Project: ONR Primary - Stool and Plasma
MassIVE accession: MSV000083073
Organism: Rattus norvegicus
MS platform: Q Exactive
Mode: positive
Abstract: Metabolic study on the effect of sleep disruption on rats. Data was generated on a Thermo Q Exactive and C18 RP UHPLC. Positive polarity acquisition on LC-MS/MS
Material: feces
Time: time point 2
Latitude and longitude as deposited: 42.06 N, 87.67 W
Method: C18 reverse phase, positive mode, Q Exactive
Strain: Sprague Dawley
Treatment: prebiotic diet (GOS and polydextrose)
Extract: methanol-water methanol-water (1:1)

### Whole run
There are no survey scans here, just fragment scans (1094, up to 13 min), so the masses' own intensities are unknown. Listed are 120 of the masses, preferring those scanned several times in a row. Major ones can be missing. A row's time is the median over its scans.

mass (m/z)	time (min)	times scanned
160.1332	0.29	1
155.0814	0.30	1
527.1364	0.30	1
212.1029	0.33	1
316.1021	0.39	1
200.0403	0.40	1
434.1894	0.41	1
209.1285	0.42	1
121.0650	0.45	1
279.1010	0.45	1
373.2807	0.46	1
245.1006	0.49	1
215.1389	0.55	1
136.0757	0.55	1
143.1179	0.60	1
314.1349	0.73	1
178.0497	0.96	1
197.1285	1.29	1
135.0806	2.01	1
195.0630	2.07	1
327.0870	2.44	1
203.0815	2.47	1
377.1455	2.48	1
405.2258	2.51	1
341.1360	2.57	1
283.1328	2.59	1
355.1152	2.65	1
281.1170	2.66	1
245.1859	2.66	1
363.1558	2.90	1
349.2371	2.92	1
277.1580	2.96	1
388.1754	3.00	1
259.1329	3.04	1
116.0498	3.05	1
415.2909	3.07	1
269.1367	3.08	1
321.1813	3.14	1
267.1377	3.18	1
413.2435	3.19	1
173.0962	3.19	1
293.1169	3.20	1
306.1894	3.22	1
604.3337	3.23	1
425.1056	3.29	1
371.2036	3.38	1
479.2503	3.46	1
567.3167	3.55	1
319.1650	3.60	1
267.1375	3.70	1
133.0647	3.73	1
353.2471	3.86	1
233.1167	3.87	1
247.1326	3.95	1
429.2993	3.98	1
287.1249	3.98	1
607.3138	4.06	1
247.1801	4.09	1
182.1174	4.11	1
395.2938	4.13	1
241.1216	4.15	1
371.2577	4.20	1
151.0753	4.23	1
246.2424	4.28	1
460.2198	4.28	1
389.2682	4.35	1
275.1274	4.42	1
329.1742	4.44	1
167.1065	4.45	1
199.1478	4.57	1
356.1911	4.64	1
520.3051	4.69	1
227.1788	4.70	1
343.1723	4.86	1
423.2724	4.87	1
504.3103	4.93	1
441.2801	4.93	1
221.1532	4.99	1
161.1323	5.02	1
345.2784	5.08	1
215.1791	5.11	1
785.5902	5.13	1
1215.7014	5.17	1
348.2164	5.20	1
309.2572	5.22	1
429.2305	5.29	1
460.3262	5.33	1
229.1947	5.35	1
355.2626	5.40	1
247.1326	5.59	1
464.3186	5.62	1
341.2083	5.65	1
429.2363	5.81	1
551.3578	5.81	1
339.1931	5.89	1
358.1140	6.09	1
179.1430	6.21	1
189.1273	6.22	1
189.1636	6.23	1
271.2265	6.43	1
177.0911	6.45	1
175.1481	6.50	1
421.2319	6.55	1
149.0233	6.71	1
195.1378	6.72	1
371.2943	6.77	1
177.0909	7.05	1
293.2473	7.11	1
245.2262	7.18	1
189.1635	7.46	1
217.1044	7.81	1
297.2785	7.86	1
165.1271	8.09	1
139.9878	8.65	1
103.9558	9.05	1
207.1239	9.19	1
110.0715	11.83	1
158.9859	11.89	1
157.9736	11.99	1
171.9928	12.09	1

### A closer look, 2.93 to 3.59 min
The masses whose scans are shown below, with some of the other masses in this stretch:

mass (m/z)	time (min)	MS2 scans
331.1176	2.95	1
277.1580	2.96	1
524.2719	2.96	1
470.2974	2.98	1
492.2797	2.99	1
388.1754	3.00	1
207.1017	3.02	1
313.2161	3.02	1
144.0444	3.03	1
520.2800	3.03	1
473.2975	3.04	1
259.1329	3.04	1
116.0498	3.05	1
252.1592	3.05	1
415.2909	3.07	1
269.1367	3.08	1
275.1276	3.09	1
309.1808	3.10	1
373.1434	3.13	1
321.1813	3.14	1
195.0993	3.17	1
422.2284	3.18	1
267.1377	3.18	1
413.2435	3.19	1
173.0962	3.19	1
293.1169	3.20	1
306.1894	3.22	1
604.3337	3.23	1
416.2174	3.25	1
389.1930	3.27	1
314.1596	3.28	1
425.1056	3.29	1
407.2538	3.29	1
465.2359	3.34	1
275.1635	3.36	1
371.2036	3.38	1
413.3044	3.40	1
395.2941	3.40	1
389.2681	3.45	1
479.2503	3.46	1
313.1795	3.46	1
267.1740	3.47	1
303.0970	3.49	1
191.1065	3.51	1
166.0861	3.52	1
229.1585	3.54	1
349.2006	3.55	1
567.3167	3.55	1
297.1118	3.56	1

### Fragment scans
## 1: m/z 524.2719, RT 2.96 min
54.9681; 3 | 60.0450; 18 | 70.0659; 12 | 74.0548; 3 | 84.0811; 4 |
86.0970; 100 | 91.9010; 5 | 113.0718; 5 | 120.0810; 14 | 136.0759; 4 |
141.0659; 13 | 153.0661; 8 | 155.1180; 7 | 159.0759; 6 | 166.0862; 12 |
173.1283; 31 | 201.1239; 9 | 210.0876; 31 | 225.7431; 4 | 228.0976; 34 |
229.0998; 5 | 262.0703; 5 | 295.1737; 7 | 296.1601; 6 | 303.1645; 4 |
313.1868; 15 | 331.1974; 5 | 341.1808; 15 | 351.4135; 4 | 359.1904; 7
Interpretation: Ion C24H38N5O8+, likely [M+H]+ of C24H37N5O8; structure open. Class: Carboxylic acids and derivatives.
Peak assignments:
341.1808 C15H25N4O5+
331.1974 C14H27N4O5+
296.1601 C14H22N3O4+
262.0703 C13H12NO5+
228.0976 C9H14N3O4+
210.0876 C9H12N3O3+
201.1239 C9H17N2O3+
173.1283 C8H17N2O2+
166.0862 C9H12NO2+
159.0759 C6H11N2O3+
155.1180 C8H15N2O+
153.0661 C7H9N2O2+
141.0659 C6H9N2O2+
136.0759 C8H10NO+
120.0810 C8H10N+
113.0718 C5H9N2O+
86.0970 C5H12N+
84.0811 C5H10N+
70.0659 C4H8N+
60.0450 C2H6NO+

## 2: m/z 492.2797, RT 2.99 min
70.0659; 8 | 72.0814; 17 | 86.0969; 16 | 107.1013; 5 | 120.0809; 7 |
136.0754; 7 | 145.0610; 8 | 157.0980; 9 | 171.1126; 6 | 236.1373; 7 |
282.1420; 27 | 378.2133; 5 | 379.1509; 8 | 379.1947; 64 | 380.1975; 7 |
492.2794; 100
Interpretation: Ion C22H39N5NaO6+, likely [M+Na]+ of C22H39N5O6; structure open.
Peak assignments:
492.2794 precursor
379.1947 C16H28N4NaO5+
378.2133 C18H28N5O4+
236.1373 C10H19N3NaO2+
171.1126 C8H15N2O2+
145.0610 C5H9N2O3+
136.0754 C8H10NO+
120.0809 C8H10N+
86.0969 C5H12N+
72.0814 C4H10N+
70.0659 C4H8N+

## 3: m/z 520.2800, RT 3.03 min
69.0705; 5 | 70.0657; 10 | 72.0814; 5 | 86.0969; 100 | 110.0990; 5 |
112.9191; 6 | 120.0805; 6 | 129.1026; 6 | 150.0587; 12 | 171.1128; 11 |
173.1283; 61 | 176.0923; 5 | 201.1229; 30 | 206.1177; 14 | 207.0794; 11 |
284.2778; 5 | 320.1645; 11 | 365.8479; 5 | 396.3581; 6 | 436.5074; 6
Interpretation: Ion C22H42N5O7S+, likely [M+H]+ of C22H41N5O7S; structure open.
Peak assignments:
320.1645 C13H26N3O4S+
207.0794 C7H15N2O3S+
206.1177 C12H16NO2+
201.1229 C9H17N2O3+
173.1283 C8H17N2O2+
171.1128 C8H15N2O2+
150.0587 C5H12NO2S+
129.1026 C6H13N2O+
120.0805 C8H10N+
86.0969 C5H12N+
72.0814 C4H10N+
70.0657 C4H8N+
69.0705 C5H9+

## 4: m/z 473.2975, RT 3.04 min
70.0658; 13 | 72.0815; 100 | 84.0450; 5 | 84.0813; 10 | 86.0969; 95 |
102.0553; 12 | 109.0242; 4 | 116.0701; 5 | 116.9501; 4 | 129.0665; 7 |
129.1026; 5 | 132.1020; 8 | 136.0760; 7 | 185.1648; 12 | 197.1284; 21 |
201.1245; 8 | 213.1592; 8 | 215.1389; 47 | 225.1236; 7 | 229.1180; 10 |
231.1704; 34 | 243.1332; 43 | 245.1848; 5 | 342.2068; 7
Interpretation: Ion C22H41N4O7+, likely [M+H]+ of C22H40N4O7; structure open.
Peak assignments:
342.2068 C21H28NO3+
243.1332 C11H19N2O4+
231.1704 C11H23N2O3+
229.1180 C10H17N2O4+
225.1236 C11H17N2O3+
215.1389 C10H19N2O3+
213.1592 C11H21N2O2+
197.1284 C10H17N2O2+
185.1648 C10H21N2O+
136.0760 C8H10NO+
132.1020 C6H14NO2+
129.1026 C6H13N2O+
129.0665 C5H9N2O2+
116.0701 C5H10NO2+
102.0553 C4H8NO2+
86.0969 C5H12N+
84.0813 C5H10N+
84.0450 C4H6NO+
72.0815 C4H10N+
70.0658 C4H8N+

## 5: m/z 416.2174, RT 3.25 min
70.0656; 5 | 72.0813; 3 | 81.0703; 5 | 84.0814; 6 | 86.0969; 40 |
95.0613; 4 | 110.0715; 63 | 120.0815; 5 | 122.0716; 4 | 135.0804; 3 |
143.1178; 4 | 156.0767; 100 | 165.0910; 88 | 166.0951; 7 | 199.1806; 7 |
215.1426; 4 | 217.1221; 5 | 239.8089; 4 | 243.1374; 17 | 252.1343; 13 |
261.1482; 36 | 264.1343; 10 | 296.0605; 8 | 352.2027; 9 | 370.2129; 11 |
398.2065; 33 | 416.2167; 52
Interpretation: Ion C22H30N3O5+, likely [M+H]+ of C22H29N3O5; structure open.
Chance of each structure for C22H29N3O5 [M+H]+:
Cc1c(C)c2c(c(C)c1O)CCC(C)(CCC(=O)NC(Cc1cnc[nH]1)C(=O)O)O2 (in silico) (0.21)
none of these (0.79)
Peak assignments:
416.2167 precursor
398.2065 C22H28N3O4+ (loss of H2O)
370.2129 C21H28N3O3+ (loss of CH2O2)
352.2027 C21H26N3O2+ (loss of CH2O2 + H2O)
264.1343 C13H18N3O3+
261.1482 C16H21O3+
252.1343 C12H18N3O3+
243.1374 C16H19O2+
217.1221 C14H17O2+
199.1806 C11H23N2O+
165.0910 C10H13O2+
156.0767 C6H10N3O2+
122.0716 C6H8N3+
120.0815 C8H10N+
110.0715 C5H8N3+
86.0969 C5H12N+
84.0814 C5H10N+
81.0703 C6H9+
70.0656 C4H8N+

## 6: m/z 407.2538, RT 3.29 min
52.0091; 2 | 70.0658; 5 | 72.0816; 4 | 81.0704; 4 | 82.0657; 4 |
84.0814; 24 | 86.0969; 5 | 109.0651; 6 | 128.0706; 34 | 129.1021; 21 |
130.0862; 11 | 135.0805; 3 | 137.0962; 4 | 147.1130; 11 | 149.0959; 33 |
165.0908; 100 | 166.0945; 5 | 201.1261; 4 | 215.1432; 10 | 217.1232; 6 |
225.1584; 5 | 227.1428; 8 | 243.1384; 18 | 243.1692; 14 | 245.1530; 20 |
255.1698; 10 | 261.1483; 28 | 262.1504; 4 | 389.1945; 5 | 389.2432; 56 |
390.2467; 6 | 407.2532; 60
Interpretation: Ion C22H35N2O5+, likely [M+H]+ of C22H34N2O5; structure open.
Chance of each structure for C22H34N2O5 [M+H]+:
Cc1c(C)c2c(c(C)c1O)CCC(C)(CCC(=O)NC(CCCCN)C(=O)O)O2 (in silico) (0.08)
Cc1c(C)c2c(c(C)c1O)CCC(C)(CCC(=O)NCCCCC(N)C(=O)O)O2 (in silico) (0.07)
none of these (0.85)
Peak assignments:
407.2532 precursor
389.2432 C22H33N2O4+ (loss of H2O)
261.1483 C16H21O3+
255.1698 C13H23N2O3+
245.1530 C16H21O2+
243.1384 C16H19O2+
227.1428 C16H19O+
217.1232 C14H17O2+
215.1432 C15H19O+
165.0908 C10H13O2+
149.0959 C10H13O+
147.1130 C6H15N2O2+
130.0862 C6H12NO2+
129.1021 C6H13N2O+
128.0706 C6H10NO2+
109.0651 C7H9O+
86.0969 C5H12N+
84.0814 C5H10N+
81.0704 C6H9+
72.0816 C4H10N+
70.0658 C4H8N+

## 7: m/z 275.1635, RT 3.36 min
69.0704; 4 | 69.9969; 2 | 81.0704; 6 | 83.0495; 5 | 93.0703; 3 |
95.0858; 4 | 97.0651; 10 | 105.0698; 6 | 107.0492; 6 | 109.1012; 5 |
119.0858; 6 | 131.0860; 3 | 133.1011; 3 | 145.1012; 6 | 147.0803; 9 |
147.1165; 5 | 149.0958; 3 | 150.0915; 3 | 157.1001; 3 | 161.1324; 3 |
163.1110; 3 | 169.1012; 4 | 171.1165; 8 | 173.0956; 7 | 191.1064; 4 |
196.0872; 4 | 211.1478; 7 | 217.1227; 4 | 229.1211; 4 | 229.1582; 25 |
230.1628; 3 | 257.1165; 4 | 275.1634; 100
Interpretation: The ion is C17H23O3+.
Peak assignments:
275.1634 precursor
229.1582 C16H21O+ (loss of CH2O2)
217.1227 C14H17O2+ (loss of C3H6O)
211.1478 C16H19+ (loss of CH2O2 + H2O)
191.1064 C12H15O2+ (loss of C5H8O)
173.0956 C12H13O+
171.1165 C13H15+
169.1012 C13H13+
163.1110 C11H15O+
161.1324 C12H17+
149.0958 C10H13O+
147.1165 C11H15+
147.0803 C10H11O+
145.1012 C11H13+
133.1011 C10H13+
131.0860 C10H11+
119.0858 C9H11+
109.1012 C8H13+
107.0492 C7H7O+
105.0698 C8H9+
97.0651 C6H9O+
95.0858 C7H11+
93.0703 C7H9+
83.0495 C5H7O+
81.0704 C6H9+
69.0704 C5H9+

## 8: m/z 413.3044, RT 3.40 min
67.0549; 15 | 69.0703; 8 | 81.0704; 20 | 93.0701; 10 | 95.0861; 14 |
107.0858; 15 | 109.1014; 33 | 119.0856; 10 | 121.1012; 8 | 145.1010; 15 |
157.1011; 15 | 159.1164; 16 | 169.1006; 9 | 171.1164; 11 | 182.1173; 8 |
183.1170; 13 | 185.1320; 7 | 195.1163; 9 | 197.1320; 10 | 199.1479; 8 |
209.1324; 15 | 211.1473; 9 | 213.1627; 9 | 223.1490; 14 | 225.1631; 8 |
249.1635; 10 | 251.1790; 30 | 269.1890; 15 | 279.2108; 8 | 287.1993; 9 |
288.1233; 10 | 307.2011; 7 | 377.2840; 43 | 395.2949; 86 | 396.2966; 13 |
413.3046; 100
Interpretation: Level 3: related to the [M+H-2H2O]+ ion of 5beta-Bufol, CC(CCCC(C)(O)CO)C1CCC2C3C(O)CC4CC(O)CCC4(C)C3CC(O)C12C, with -H4 (-4.0313 Da). Ion formula C27H41O3+. Treat the relationship as a lead only.
Peak assignments:
413.3046 precursor
395.2949 C27H39O2+ (loss of H2O)
377.2840 C27H37O+ (loss of 2 H2O)
251.1790 C19H23+
225.1631 C17H21+
223.1490 C17H19+
209.1324 C16H17+
199.1479 C15H19+
197.1320 C15H17+
195.1163 C15H15+
185.1320 C14H17+
183.1170 C14H15+
171.1164 C13H15+
169.1006 C13H13+
159.1164 C12H15+
157.1011 C12H13+
145.1010 C11H13+
121.1012 C9H13+
119.0856 C9H11+
109.1014 C8H13+
107.0858 C8H11+
95.0861 C7H11+

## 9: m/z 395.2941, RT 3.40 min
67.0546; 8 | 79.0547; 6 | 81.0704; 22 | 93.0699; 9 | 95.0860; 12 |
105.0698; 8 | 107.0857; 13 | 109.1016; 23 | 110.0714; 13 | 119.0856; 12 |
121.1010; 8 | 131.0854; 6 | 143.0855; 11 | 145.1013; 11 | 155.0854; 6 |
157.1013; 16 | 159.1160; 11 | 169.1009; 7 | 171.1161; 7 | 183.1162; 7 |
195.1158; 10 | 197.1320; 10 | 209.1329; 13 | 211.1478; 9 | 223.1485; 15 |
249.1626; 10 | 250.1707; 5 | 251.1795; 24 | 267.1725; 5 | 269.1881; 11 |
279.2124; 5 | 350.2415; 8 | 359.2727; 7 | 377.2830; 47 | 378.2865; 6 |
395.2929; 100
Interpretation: The ion is C27H39O2+.
Peak assignments:
395.2929 precursor
377.2830 C27H37O+ (loss of H2O)
359.2727 C27H35+ (loss of 2 H2O)
251.1795 C19H23+
250.1707 C19H22+•
223.1485 C17H19+
211.1478 C16H19+
209.1329 C16H17+
197.1320 C15H17+
183.1162 C14H15+
171.1161 C13H15+
169.1009 C13H13+
159.1160 C12H15+
157.1013 C12H13+
155.0854 C12H11+
145.1013 C11H13+
143.0855 C11H11+
131.0854 C10H11+
121.1010 C9H13+
119.0856 C9H11+
109.1016 C8H13+
107.0857 C8H11+
105.0698 C8H9+
95.0860 C7H11+
93.0699 C7H9+
81.0704 C6H9+
79.0547 C6H7+
67.0546 C5H7+

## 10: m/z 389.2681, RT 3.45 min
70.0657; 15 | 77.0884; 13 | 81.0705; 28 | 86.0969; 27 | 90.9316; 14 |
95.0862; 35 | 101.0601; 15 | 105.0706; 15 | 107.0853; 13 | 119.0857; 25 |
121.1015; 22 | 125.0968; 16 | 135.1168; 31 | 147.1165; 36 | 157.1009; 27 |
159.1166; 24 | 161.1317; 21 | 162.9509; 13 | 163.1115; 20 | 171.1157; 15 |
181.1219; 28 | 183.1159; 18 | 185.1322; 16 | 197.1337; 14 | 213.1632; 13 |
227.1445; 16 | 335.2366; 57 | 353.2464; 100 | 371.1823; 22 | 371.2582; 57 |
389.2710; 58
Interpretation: The ion is best explained as C24H37O4+.
Peak assignments:
389.2710 precursor
371.2582 C24H35O3+ (loss of H2O)
353.2464 C24H33O2+ (loss of 2 H2O)
335.2366 C24H31O+ (loss of 3 H2O)
213.1632 C16H21+
185.1322 C14H17+
181.1219 C11H17O2+
163.1115 C11H15O+
161.1317 C12H17+
159.1166 C12H15+
157.1009 C12H13+
147.1165 C11H15+
135.1168 C10H15+
125.0968 C8H13O+
121.1015 C9H13+
119.0857 C9H11+
107.0853 C8H11+
105.0706 C8H9+
101.0601 C5H9O2+
95.0862 C7H11+
81.0705 C6H9+

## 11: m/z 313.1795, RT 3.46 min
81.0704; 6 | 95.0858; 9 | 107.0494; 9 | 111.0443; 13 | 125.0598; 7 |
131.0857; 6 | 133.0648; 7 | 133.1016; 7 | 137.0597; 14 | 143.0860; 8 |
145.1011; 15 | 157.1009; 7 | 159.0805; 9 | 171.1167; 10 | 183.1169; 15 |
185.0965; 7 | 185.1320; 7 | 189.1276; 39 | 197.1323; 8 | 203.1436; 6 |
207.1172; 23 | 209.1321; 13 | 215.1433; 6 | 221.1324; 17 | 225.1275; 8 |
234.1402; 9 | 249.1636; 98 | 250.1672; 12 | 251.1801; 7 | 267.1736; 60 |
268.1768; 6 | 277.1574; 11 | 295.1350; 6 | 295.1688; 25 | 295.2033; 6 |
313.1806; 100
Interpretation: The ion is C20H25O3+.
Peak assignments:
313.1806 precursor
295.1688 C20H23O2+ (loss of H2O)
267.1736 C19H23O+ (loss of CH2O2)
251.1801 C19H23+ (loss of CH2O3)
249.1636 C19H21+ (loss of CH2O2 + H2O)
225.1275 C16H17O+ (loss of C4H8O2)
221.1324 C17H17+ (loss of C3H8O3)
215.1433 C15H19O+ (loss of C5H6O2)
209.1321 C16H17+
207.1172 C16H15+
203.1436 C14H19O+
197.1323 C15H17+
189.1276 C13H17O+
185.1320 C14H17+
185.0965 C13H13O+
183.1169 C14H15+
171.1167 C13H15+
159.0805 C11H11O+
157.1009 C12H13+
145.1011 C11H13+
143.0860 C11H11+
137.0597 C8H9O2+
133.1016 C10H13+
133.0648 C9H9O+
131.0857 C10H11+
125.0598 C7H9O2+
111.0443 C6H7O2+
107.0494 C7H7O+
95.0858 C7H11+
81.0704 C6H9+

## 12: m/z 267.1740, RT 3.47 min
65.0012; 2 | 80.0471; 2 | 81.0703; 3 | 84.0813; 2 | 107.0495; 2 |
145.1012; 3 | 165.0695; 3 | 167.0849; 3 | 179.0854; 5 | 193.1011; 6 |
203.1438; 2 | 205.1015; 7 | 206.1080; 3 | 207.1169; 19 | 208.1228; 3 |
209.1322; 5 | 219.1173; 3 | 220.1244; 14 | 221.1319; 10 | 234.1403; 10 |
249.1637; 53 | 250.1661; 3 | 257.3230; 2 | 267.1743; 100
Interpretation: The ion is C19H23O+.
Peak assignments:
267.1743 precursor
249.1637 C19H21+ (loss of H2O)
234.1403 C18H18+•
221.1319 C17H17+ (loss of C2H6O)
220.1244 C17H16+•
219.1173 C17H15+
209.1322 C16H17+ (loss of C3H6O)
207.1169 C16H15+ (loss of C3H8O)
205.1015 C16H13+
203.1438 C14H19O+ (loss of C5H4)
193.1011 C15H13+ (loss of C4H10O)
179.0854 C14H11+ (loss of C5H12O)
167.0849 C13H11+
165.0695 C13H9+
145.1012 C11H13+
81.0703 C6H9+

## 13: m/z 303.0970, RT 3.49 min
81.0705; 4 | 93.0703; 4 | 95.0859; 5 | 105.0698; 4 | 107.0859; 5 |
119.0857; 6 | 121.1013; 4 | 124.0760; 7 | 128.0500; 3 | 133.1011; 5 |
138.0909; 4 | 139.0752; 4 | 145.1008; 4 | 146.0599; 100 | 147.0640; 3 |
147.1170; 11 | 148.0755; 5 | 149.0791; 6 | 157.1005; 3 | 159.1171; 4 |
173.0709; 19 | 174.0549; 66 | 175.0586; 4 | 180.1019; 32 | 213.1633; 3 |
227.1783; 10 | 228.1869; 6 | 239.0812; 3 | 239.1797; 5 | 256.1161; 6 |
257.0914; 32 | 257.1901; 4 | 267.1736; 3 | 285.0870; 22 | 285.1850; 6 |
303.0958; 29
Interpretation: Ion C15H15N2O5+, likely [M+H]+ of C15H14N2O5; structure open.
Peak assignments:
303.0958 precursor
285.0870 C15H13N2O4+ (loss of H2O)
257.0914 C14H13N2O3+ (loss of CH2O2)
174.0549 C10H8NO2+
173.0709 C10H9N2O+
148.0755 C9H10NO+
146.0599 C9H8NO+
145.1008 C11H13+
124.0760 C7H10NO+
119.0857 C9H11+
107.0859 C8H11+
105.0698 C8H9+
95.0859 C7H11+

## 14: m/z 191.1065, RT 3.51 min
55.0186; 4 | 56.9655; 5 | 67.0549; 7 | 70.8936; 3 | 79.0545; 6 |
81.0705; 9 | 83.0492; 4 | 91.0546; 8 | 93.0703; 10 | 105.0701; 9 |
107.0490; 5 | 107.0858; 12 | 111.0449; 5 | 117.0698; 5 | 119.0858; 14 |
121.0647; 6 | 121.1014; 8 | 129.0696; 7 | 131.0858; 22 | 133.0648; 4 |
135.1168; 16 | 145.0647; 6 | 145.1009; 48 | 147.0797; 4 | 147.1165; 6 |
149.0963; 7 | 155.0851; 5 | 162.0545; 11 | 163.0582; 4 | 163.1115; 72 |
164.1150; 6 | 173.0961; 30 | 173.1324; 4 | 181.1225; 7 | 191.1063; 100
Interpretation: The ion is C12H15O2+.
Chance of each structure:
CCC=Cc1oc(O)c2c1CCC=C2 as [M+H]+ (0.09)
O=C1CC2CCC(=O)C2CC=CCCO1 as [M+H-H2O]+ (0.05)
O=C(O)CCCCCCC1=CC=CC1=O as [M+H-H2O]+ (in silico) (0.04)
none of these (0.82)
Peak assignments:
191.1063 precursor
173.0961 C12H13O+ (loss of H2O)
163.1115 C11H15O+ (loss of CO)
155.0851 C12H11+ (loss of 2 H2O)
149.0963 C10H13O+ (loss of C2H2O)
147.1165 C11H15+ (loss of CO2)
147.0797 C10H11O+ (loss of C2H4O)
145.1009 C11H13+ (loss of CH2O2)
145.0647 C10H9O+ (loss of C2H6O)
135.1168 C10H15+ (loss of C2O2)
133.0648 C9H9O+ (loss of C3H6O)
131.0858 C10H11+ (loss of C2H4O2)
129.0696 C10H9+ (loss of C2H6O2)
121.1014 C9H13+ (loss of C3H2O2)
121.0647 C8H9O+ (loss of C4H6O)
119.0858 C9H11+ (loss of C3H4O2)
117.0698 C9H9+ (loss of C3H6O2)
111.0449 C6H7O2+ (loss of C6H8)
107.0858 C8H11+ (loss of C4H4O2)
107.0490 C7H7O+ (loss of C5H8O)
105.0701 C8H9+ (loss of C4H6O2)
93.0703 C7H9+ (loss of C5H6O2)
91.0546 C7H7+
83.0492 C5H7O+
81.0705 C6H9+
79.0545 C6H7+
67.0549 C5H7+
55.0186 C3H3O+

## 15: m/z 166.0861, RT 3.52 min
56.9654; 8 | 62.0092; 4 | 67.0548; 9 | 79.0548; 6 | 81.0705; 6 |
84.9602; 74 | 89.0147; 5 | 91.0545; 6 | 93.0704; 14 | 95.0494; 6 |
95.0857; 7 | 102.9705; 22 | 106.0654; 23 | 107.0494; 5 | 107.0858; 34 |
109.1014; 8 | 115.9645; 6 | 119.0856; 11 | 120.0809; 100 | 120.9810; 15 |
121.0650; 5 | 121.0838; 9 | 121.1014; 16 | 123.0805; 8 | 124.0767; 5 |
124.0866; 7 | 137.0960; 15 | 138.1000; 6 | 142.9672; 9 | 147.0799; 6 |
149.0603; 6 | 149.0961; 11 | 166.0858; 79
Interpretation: The ion is C9H12NO2+.
Chance of each structure for C9H11NO2 [M+H]+:
Phenylalanine, NC(Cc1ccccc1)C(=O)O (0.04)
3-(7-oxooxepan-2-yl)prop-2-enenitrile, N#CC=CC1CCCCC(=O)O1 (0.04)
2-(4-methylanilino)acetic acid, Cc1ccc(NCC(=O)O)cc1 (0.03)
none of these (0.89)
Peak assignments:
166.0858 precursor
149.0603 C9H9O2+ (loss of NH3)
124.0767 C7H10NO+ (loss of C2H2O)
123.0805 C8H11O+ (loss of HNCO)
121.0650 C8H9O+ (loss of CH3NO)
120.0809 C8H10N+ (loss of CH2O2)
107.0858 C8H11+ (loss of CHNO2)
107.0494 C7H7O+ (loss of C2H5NO)
106.0654 C7H8N+ (loss of C2H4O2)
95.0857 C7H11+ (loss of C2HNO2)
95.0494 C6H7O+ (loss of C3H5NO)
93.0704 C7H9+ (loss of C2H3NO2)
91.0545 C7H7+ (loss of C2H5NO2)
81.0705 C6H9+ (loss of C3H3NO2)
79.0548 C6H7+ (loss of C3H5NO2)
67.0548 C5H7+ (loss of C4H5NO2)

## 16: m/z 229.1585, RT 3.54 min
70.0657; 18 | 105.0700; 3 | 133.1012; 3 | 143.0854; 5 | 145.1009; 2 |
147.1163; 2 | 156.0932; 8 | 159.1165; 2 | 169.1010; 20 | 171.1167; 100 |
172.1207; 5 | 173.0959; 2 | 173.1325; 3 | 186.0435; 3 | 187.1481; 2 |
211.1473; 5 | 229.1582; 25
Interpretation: Precursor ion composition C16H21O+; no structure assigned.
Peak assignments:
229.1582 precursor
211.1473 C16H19+ (loss of H2O)
171.1167 C13H15+ (loss of C3H6O)
169.1010 C13H13+ (loss of C3H8O)
143.0854 C11H11+ (loss of C5H10O)

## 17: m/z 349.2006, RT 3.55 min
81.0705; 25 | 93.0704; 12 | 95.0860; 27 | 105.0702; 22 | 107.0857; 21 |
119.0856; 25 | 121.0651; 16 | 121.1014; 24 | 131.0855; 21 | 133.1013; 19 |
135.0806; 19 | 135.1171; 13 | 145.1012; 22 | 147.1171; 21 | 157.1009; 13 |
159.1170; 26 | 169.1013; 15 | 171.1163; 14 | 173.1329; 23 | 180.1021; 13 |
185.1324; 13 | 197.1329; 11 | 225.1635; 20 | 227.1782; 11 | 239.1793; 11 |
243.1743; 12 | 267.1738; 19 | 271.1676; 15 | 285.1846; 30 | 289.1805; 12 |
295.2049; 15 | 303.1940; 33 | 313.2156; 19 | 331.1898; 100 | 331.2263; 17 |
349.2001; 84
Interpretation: Ion C20H29O5+, likely [M+H]+ of C20H28O5; structure open.
Peak assignments:
349.2001 precursor
331.1898 C20H27O4+ (loss of H2O)
289.1805 C18H25O3+ (loss of C2H4O2)
285.1846 C19H25O2+ (loss of CH2O2 + H2O)
267.1738 C19H23O+
243.1743 C17H23O+
239.1793 C18H23+
225.1635 C17H21+
197.1329 C15H17+
185.1324 C14H17+
173.1329 C13H17+
171.1163 C13H15+
169.1013 C13H13+
159.1170 C12H15+
157.1009 C12H13+
147.1171 C11H15+
145.1012 C11H13+
135.1171 C10H15+
135.0806 C9H11O+
133.1013 C10H13+
131.0855 C10H11+
121.1014 C9H13+
121.0651 C8H9O+
119.0856 C9H11+
107.0857 C8H11+
105.0702 C8H9+
95.0860 C7H11+
93.0704 C7H9+
81.0705 C6H9+

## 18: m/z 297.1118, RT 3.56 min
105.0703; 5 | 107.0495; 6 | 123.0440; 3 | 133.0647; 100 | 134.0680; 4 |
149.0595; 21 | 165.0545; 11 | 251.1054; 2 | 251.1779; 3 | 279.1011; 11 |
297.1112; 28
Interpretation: Level 3: related to the [M+H-H2O]+ ion of Enterolactone, O=C1OCC(Cc2cccc(O)c2)C1Cc1cccc(O)c1, with +O (+15.9949 Da). That gives C18H17O4+. Probably an extra oxygen (hydroxylated or oxidized form); the site is not known. The link is tentative.
Peak assignments:
297.1112 precursor
279.1011 C18H15O3+ (loss of H2O)
165.0545 C9H9O3+
149.0595 C9H9O2+
133.0647 C9H9O+
123.0440 C7H7O2+
107.0495 C7H7O+
105.0703 C8H9+

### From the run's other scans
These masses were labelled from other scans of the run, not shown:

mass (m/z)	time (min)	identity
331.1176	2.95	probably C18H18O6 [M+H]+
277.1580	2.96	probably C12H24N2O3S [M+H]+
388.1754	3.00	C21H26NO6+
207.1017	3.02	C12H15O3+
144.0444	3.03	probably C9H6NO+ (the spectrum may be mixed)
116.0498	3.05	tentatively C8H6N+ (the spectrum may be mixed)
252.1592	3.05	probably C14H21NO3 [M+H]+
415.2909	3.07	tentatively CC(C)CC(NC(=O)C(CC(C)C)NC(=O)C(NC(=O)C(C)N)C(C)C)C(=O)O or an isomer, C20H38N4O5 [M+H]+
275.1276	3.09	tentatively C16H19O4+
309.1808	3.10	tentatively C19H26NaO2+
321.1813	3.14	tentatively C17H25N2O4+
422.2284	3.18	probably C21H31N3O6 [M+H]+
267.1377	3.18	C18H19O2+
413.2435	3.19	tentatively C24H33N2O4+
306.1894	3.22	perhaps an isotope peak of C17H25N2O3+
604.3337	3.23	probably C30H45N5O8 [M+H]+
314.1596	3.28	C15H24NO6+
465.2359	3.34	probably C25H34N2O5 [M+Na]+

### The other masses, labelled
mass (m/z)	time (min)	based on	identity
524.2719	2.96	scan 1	probably C24H37N5O8 [M+H]+
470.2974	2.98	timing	probably [M+H]+ of the molecule that gives 492.2797 (C22H39N5O6)
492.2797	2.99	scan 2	probably C22H39N5O6 [M+Na]+
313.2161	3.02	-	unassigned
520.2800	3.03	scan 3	probably C22H41N5O7S [M+H]+
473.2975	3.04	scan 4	probably C22H40N4O7 [M+H]+
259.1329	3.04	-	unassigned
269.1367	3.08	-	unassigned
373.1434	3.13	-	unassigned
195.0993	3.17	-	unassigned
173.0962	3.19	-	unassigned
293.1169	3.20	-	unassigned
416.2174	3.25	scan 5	probably C22H29N3O5 [M+H]+
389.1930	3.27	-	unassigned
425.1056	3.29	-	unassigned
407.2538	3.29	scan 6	probably C22H34N2O5 [M+H]+
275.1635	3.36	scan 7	C17H23O3+
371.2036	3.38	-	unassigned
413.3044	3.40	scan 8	C27H41O3+
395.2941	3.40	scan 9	C27H39O2+
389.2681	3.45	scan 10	C24H37O4+
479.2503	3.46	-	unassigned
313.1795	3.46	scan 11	C20H25O3+
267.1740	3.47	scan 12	C19H23O+
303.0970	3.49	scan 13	probably C15H14N2O5 [M+H]+
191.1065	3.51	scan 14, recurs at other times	C12H15O2+ (perhaps background, or a peak's tail)
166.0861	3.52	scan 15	C9H12NO2+
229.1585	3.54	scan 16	C16H21O+
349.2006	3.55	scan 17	probably C20H28O5 [M+H]+
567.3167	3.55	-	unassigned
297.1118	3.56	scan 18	C18H17O4+

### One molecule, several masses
- At 2.99 min, 2 masses probably come from one molecule, C22H39N5O6: 492.2797 [M+Na]+ and 470.2974 [M+H]+.